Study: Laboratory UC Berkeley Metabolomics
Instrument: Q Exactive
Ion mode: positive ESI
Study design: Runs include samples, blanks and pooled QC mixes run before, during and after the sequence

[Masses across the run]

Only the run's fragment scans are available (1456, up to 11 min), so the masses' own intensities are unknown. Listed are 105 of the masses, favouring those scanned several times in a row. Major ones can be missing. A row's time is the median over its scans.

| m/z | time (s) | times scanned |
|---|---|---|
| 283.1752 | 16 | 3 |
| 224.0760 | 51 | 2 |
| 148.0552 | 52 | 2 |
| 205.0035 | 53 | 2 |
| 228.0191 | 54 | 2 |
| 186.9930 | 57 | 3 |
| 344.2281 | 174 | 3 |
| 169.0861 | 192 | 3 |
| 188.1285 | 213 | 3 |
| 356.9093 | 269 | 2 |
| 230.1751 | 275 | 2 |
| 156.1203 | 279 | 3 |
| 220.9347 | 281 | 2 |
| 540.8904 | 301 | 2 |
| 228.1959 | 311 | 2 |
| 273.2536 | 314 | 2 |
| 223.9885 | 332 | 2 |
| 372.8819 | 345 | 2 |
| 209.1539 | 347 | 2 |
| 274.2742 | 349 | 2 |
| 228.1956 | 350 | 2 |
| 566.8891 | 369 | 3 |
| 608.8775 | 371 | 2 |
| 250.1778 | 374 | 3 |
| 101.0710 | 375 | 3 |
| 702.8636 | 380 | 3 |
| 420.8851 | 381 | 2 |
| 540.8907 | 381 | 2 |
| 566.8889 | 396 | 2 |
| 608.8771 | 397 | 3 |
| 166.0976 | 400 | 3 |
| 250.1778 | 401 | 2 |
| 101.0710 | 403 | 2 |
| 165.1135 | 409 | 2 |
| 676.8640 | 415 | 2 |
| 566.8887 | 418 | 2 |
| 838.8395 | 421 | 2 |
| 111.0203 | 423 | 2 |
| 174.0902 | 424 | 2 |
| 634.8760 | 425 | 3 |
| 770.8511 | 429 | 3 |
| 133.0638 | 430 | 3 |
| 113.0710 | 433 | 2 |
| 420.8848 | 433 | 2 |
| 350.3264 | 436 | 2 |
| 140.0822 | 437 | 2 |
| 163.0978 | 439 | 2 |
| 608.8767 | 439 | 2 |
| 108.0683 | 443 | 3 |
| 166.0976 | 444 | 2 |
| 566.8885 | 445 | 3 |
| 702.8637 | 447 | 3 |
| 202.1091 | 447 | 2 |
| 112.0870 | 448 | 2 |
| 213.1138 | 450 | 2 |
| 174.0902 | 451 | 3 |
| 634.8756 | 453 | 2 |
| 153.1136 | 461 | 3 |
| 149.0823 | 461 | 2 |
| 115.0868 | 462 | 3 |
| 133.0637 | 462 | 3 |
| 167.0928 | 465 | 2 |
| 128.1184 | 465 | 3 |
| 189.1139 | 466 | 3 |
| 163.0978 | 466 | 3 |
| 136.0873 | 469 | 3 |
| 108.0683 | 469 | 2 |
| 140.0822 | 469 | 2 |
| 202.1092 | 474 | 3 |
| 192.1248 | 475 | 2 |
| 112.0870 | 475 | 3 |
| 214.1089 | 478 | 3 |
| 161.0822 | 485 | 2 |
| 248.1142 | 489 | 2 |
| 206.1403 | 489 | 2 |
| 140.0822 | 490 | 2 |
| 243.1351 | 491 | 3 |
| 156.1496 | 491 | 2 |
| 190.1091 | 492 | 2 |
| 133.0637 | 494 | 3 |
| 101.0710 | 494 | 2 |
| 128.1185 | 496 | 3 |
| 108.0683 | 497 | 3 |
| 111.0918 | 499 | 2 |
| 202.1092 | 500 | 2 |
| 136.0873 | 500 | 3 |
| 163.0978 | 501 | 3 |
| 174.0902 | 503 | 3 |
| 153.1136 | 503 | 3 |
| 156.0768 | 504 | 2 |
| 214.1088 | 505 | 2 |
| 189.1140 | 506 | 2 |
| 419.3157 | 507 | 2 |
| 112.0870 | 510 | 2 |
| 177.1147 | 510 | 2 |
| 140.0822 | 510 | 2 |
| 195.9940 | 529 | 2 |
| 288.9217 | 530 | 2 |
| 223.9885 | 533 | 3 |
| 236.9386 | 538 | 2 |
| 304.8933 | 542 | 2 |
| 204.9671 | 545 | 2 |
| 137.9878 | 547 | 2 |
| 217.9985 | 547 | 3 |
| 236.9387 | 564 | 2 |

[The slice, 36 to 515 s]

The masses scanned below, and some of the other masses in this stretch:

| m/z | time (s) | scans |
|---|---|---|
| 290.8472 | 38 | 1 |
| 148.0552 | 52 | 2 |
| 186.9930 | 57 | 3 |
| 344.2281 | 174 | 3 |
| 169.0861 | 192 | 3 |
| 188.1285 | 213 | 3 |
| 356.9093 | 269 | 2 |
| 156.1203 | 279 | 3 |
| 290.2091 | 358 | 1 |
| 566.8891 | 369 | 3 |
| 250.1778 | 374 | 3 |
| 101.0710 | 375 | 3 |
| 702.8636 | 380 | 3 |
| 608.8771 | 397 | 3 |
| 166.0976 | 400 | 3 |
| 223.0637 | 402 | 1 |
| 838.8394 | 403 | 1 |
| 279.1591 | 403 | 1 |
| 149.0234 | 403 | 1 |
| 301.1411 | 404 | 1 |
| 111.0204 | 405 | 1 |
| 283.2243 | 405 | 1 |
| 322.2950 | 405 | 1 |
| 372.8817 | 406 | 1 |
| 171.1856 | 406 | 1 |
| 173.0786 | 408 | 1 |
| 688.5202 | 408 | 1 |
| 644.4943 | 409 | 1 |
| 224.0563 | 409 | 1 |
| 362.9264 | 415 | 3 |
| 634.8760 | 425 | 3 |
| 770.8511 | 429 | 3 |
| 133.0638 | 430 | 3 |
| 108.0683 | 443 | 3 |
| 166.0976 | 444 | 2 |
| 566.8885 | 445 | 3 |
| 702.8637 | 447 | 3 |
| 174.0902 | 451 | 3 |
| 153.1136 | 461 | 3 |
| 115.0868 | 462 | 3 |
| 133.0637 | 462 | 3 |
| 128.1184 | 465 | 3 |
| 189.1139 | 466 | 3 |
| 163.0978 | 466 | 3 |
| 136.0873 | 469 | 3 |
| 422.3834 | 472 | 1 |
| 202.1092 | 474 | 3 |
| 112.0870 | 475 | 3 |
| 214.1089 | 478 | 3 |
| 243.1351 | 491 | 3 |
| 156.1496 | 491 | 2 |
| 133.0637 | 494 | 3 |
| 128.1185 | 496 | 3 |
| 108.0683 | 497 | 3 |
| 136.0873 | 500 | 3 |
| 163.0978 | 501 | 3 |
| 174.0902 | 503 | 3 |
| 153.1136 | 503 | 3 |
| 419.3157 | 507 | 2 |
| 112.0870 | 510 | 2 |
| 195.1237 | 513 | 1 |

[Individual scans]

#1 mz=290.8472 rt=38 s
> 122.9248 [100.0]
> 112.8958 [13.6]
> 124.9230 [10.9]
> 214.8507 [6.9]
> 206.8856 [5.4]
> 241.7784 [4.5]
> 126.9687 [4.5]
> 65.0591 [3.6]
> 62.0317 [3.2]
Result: Reads as inorganic or metal-containing ion.

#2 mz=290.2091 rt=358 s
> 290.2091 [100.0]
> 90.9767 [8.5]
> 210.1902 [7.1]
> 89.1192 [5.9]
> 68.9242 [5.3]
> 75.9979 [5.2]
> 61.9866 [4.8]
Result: The ion is C16H29NNaO2+. This ion alone may not settle the call.

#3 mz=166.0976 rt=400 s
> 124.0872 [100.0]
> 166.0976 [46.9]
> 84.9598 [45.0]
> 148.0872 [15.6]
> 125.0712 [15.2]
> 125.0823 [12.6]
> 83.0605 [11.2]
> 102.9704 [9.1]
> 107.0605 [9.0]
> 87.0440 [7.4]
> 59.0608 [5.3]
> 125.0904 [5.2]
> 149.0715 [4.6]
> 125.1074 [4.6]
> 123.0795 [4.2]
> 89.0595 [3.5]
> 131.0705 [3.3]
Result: Ion C8H12N3O+, likely [M+H]+ of C8H11N3O; structure open.
Ranked candidates for C8H11N3O [M+H]+: N-(2,4-diaminophenyl)acetamide, CC(=O)Nc1ccc(N)cc1N 8%; CC(=O)Nc1cnc(C)nc1C (in silico) 5%; N-(2,5-dimethylpyrimidin-4-yl)acetamide, CC(=O)Nc1nc(C)ncc1C (in silico) 3%; other 84%
Annotated peaks: m/z 59.0608 C2H7N2+ (C6H5NO lost); m/z 83.0605 C4H7N2+ (C4H5NO lost); m/z 107.0605 C6H7N2+ (C2H5NO lost); m/z 124.0872 C6H10N3+ (C2H2O lost); m/z 125.0712 C6H9N2O+ (C2H3N lost); m/z 148.0872 C8H10N3+ (H2O lost); m/z 149.0715 C8H9N2O+ (NH3 lost); m/z 166.0976 precursor

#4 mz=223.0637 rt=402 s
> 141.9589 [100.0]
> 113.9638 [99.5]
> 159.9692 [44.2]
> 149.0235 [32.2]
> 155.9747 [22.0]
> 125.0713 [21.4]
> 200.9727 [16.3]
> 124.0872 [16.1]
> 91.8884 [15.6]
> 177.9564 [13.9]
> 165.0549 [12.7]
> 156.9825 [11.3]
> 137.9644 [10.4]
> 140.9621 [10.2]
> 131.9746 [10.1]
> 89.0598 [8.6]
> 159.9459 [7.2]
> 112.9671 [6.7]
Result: Reads as inorganic or metal-containing ion.

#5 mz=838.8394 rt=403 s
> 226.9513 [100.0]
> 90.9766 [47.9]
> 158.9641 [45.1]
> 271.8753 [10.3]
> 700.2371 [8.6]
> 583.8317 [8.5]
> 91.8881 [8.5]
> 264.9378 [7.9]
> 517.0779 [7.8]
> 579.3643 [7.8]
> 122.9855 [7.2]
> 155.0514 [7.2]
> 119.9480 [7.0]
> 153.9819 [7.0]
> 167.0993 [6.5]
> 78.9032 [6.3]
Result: Reads as salt cluster ion.

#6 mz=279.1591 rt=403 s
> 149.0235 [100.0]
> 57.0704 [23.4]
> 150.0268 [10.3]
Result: [M+H]+ of C16H22O4; a weak lead is Dibutyl phthalate, CCCCOC(=O)c1ccccc1C(=O)OCCCC or something close to it. Likely class: Benzene and substituted derivatives.
Annotated peaks: m/z 57.0704 C4H9+; m/z 149.0235 C8H5O3+ (C8H18O lost)

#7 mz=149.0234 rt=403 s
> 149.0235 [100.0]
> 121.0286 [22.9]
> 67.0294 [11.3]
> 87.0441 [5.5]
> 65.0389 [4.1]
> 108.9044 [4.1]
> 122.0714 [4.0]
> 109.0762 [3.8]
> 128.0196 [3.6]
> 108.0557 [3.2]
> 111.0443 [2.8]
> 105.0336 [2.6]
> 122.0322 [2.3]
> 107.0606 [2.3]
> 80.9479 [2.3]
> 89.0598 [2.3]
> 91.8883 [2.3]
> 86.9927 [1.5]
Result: The ion is C8H5O3+. Possibly formed in the source.

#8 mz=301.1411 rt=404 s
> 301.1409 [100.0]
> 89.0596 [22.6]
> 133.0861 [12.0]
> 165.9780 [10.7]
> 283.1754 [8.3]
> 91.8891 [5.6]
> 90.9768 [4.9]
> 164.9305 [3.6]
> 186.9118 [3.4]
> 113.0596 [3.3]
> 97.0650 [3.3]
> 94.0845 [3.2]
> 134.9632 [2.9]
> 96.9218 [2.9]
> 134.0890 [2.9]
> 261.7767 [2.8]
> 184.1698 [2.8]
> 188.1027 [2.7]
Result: Comes out with scan 6, and the two masses fit one molecule, C16H22O4, as [M+H]+ there and [M+Na]+ here. The ion is then C16H22NaO4+.

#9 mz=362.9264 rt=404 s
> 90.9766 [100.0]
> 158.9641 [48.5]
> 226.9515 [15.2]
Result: Reads as salt cluster ion.

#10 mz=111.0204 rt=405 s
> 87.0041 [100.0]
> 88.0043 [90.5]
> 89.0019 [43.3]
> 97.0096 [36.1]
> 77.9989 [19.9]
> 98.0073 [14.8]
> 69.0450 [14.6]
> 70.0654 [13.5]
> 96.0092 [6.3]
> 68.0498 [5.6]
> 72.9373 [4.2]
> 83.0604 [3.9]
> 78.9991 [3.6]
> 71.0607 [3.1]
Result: No confident formula. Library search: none.

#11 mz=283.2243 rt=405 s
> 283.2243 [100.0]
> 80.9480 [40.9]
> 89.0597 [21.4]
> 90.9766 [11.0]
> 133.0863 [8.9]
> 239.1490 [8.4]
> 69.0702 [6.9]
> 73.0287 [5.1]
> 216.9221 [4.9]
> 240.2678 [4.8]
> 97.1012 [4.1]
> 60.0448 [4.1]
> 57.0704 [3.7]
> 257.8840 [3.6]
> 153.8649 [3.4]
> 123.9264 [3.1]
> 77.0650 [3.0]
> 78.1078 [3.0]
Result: Reads as inorganic or metal-containing ion. A better scan would help confirm this.

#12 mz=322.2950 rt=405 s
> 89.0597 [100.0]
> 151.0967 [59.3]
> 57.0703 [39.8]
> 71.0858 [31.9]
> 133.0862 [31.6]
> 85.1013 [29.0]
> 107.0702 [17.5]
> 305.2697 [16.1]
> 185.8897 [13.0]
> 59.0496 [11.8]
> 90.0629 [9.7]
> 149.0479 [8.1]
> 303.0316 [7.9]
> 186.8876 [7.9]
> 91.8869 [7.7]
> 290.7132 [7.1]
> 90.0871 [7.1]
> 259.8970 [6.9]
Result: Likely 2-[2-(2-undecoxyethoxy)ethoxy]ethanol, CCCCCCCCCCCOCCOCCOCCO or a close isomer (C17H36O4, [M+NH4]+).
Annotated peaks: m/z 57.0703 C4H9+; m/z 59.0496 C3H7O+; m/z 71.0858 C5H11+; m/z 85.1013 C6H13+; m/z 107.0702 C4H11O3+; m/z 151.0967 C6H15O4+ (C11H25N lost); m/z 305.2697 C17H37O4+ (NH3 lost)

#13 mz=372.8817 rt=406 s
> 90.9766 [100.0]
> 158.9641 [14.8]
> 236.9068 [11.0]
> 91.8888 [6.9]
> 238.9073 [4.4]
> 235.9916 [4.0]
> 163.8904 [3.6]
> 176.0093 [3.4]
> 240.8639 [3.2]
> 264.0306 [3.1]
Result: Reads as inorganic or metal-containing ion.

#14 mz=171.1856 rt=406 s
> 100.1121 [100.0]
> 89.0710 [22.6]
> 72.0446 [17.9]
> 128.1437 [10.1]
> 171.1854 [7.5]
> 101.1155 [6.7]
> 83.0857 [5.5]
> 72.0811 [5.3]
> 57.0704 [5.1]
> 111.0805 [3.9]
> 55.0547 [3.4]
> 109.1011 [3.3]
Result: Ion C10H23N2+, likely [M+H]+ of C10H22N2; structure open.
Annotated peaks: m/z 57.0704 C4H9+ (C6H14N2 lost); m/z 72.0811 C4H10N+ (C6H13N lost); m/z 83.0857 C6H11+ (C4H12N2 lost); m/z 100.1121 C6H14N+ (C4H9N lost); m/z 128.1437 C8H18N+ (C2H5N lost); m/z 171.1854 precursor

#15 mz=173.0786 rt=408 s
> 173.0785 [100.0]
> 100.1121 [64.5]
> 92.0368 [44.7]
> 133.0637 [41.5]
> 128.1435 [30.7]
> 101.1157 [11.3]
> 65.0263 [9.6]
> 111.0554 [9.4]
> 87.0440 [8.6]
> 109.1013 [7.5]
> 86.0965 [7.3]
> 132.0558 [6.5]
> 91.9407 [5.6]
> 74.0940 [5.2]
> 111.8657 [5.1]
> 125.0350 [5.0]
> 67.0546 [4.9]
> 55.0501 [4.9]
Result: By mass alone: 111.0554 C5H7N2O+. No confident formula. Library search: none.

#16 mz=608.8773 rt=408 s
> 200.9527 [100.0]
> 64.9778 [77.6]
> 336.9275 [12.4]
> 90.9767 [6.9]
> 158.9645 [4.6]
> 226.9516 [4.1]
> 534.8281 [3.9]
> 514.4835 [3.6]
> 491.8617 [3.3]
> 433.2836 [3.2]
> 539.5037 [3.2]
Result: Reads as inorganic or metal-containing ion.

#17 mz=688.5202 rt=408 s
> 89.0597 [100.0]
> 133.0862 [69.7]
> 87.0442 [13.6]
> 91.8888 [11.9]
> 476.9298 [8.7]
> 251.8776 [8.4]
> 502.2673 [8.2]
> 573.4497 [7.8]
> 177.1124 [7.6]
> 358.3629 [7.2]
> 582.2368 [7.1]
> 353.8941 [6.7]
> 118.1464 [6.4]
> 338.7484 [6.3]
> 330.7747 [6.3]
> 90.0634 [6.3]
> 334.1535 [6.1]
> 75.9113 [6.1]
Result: [M+NH4]+ of C34H70O12; a weak lead is CCCCCCCCCCCCOCCOCCOCCOCCOCCOCCOCCOCCOCCOCCOCCO or something close to it. Likely class: Organooxygen compounds. A better scan would help confirm this.
Annotated peaks: m/z 87.0442 C4H7O2+; m/z 89.0597 C4H9O2+; m/z 133.0862 C6H13O3+; m/z 177.1124 C8H17O4+

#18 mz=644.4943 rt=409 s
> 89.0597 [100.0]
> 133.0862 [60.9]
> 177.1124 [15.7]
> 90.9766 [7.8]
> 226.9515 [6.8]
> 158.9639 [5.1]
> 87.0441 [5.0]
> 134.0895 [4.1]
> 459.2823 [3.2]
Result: Ion C32H70NO11+, likely [M+NH4]+ of C32H66O11; structure open. Likely class: Organooxygen compounds.
Ranked candidates for C32H66O11 [M+NH4]+: CCCCCCCCCCCCOCCOCCOCCOCCOCCOCCOCCOCCOCCOCCO 37%; CC(C)CC(C)CC(CC(C)C)OCCOCCOCCOCCOCCOCCOCCOCCOCCOCCO 6%; CCCCCCCCCCC(C)OCCOCCOCCOCCOCCOCCOCCOCCOCCOCCO (in silico) 4%; other 53%
Annotated peaks: m/z 87.0441 C4H7O2+; m/z 89.0597 C4H9O2+; m/z 133.0862 C6H13O3+; m/z 177.1124 C8H17O4+

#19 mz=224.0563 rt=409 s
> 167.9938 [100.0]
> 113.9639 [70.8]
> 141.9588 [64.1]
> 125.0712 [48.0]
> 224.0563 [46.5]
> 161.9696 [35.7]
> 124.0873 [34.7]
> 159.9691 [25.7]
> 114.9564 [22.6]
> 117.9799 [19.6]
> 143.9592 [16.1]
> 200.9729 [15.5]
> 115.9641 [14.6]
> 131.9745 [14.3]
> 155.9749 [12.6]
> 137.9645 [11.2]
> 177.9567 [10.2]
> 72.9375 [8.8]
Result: Reads as iron adduct ion (FeC4H16N4O3+).

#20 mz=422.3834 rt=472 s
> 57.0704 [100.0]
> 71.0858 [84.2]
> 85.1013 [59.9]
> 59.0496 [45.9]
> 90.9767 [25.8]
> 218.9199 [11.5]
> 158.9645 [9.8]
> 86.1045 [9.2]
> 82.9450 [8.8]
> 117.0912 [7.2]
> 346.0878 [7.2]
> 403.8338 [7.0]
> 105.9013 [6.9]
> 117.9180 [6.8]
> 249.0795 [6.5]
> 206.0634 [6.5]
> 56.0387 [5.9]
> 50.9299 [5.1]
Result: Ion C23H52NO5+, likely [M+NH4]+ of C23H48O5; structure open. A better scan would help confirm this.
Annotated peaks: m/z 57.0704 C4H9+; m/z 59.0496 C3H7O+; m/z 71.0858 C5H11+; m/z 85.1013 C6H13+; m/z 117.0912 C6H13O2+

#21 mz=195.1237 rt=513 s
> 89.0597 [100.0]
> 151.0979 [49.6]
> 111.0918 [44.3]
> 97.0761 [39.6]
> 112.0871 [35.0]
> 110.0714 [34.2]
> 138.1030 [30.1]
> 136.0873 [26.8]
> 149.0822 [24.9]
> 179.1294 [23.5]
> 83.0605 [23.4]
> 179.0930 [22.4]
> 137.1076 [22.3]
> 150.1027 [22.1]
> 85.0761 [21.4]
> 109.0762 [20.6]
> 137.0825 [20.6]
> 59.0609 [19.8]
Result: Tentative composition C9H15N4O+. This ion alone may not settle the call.
Annotated peaks: m/z 59.0609 C2H7N2+ (C7H8N2O lost); m/z 83.0605 C4H7N2+ (C5H8N2O lost); m/z 85.0761 C4H9N2+ (C5H6N2O lost); m/z 97.0761 C5H9N2+ (C4H6N2O lost); m/z 109.0762 C6H9N2+ (C3H6N2O lost); m/z 110.0714 C5H8N3+ (C4H7NO lost); m/z 111.0918 C6H11N2+ (C3H4N2O lost); m/z 112.0871 C5H10N3+ (C4H5NO lost); m/z 136.0873 C7H10N3+ (C2H5NO lost); m/z 137.0825 C6H9N4+ (C3H6O lost); m/z 137.1076 C8H13N2+ (CH2N2O lost); m/z 138.1030 C7H12N3+ (C2H3NO lost); m/z 149.0822 C7H9N4+ (C2H6O lost); m/z 150.1027 C8H12N3+ (CH3NO lost); m/z 151.0979 C7H11N4+ (C2H4O lost); m/z 179.0930 C8H11N4O+ (CH4 lost)

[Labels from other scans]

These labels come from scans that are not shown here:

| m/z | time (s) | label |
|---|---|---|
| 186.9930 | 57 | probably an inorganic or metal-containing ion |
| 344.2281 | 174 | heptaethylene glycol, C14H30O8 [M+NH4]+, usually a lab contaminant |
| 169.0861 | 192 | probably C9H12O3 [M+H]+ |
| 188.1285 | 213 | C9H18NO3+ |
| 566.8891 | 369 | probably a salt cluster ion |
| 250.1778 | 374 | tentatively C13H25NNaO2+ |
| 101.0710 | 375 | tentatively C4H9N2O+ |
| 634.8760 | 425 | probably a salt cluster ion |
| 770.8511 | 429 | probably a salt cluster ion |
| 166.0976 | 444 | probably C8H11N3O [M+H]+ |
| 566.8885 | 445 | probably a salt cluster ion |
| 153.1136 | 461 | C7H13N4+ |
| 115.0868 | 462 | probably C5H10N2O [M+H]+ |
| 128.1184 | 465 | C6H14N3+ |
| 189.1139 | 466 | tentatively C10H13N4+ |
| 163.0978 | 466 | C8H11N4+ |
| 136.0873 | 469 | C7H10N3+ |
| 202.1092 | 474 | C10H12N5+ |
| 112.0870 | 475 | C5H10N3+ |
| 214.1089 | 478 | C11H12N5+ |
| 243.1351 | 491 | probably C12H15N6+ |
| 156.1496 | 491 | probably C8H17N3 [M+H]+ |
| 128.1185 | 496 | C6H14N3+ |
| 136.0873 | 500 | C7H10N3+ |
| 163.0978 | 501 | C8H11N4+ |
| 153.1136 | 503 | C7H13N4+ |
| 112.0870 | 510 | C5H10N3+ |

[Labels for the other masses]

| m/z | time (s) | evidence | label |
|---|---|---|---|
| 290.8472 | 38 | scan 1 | probably an inorganic or metal-containing ion |
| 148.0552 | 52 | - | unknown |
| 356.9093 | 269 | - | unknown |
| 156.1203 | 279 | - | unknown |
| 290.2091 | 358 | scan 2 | probably C16H29NNaO2+ |
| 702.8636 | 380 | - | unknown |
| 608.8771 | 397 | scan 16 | probably an inorganic or metal-containing ion |
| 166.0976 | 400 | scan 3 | probably C8H11N3O [M+H]+ |
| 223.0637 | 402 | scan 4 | probably an inorganic or metal-containing ion |
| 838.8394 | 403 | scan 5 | probably a salt cluster ion |
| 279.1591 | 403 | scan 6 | tentatively Dibutyl phthalate or an isomer, C16H22O4 [M+H]+, usually a lab contaminant |
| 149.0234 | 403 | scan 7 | probably C8H5O3+ |
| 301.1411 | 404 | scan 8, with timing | probably [M+Na]+ of the molecule that gives 279.1591 (tentatively Dibutyl phthalate or an isomer), usually a lab contaminant |
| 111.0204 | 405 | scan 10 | unknown |
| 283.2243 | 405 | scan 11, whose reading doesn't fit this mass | unknown |
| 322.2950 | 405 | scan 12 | likely 2-[2-(2-undecoxyethoxy)ethoxy]ethanol or an isomer, C17H36O4 [M+NH4]+, usually a lab contaminant |
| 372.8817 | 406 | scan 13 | probably an inorganic or metal-containing ion |
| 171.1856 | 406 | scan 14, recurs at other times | probably C10H22N2 [M+H]+ (perhaps background, or a peak's tail) |
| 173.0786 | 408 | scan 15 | unknown |
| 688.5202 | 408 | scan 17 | tentatively CCCCCCCCCCCCOCCOCCOCCOCCOCCOCCOCCOCCOCCOCCOCCO or an isomer, C34H70O12 [M+NH4]+, usually a lab contaminant |
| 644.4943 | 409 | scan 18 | probably C32H66O11 [M+NH4]+, in a PEG-type series, so probably a contaminant |
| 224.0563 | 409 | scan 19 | probably an iron adduct ion |
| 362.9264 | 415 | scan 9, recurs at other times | probably a salt cluster ion (perhaps background, or a peak's tail) |
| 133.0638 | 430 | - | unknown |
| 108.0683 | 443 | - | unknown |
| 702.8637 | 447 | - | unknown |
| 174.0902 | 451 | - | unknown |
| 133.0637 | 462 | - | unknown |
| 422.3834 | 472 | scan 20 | probably C23H48O5 [M+NH4]+ |
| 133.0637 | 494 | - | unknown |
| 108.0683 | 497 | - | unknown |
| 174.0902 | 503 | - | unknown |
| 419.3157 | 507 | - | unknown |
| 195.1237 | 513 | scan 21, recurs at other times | tentatively C9H15N4O+ (perhaps background, or a peak's tail) |

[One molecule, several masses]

- At 403 s, 2 masses probably come from one molecule, tentatively Dibutyl phthalate or an isomer (C16H22O4), usually a lab contaminant: 279.1591 [M+H]+ and 301.1411 [M+Na]+.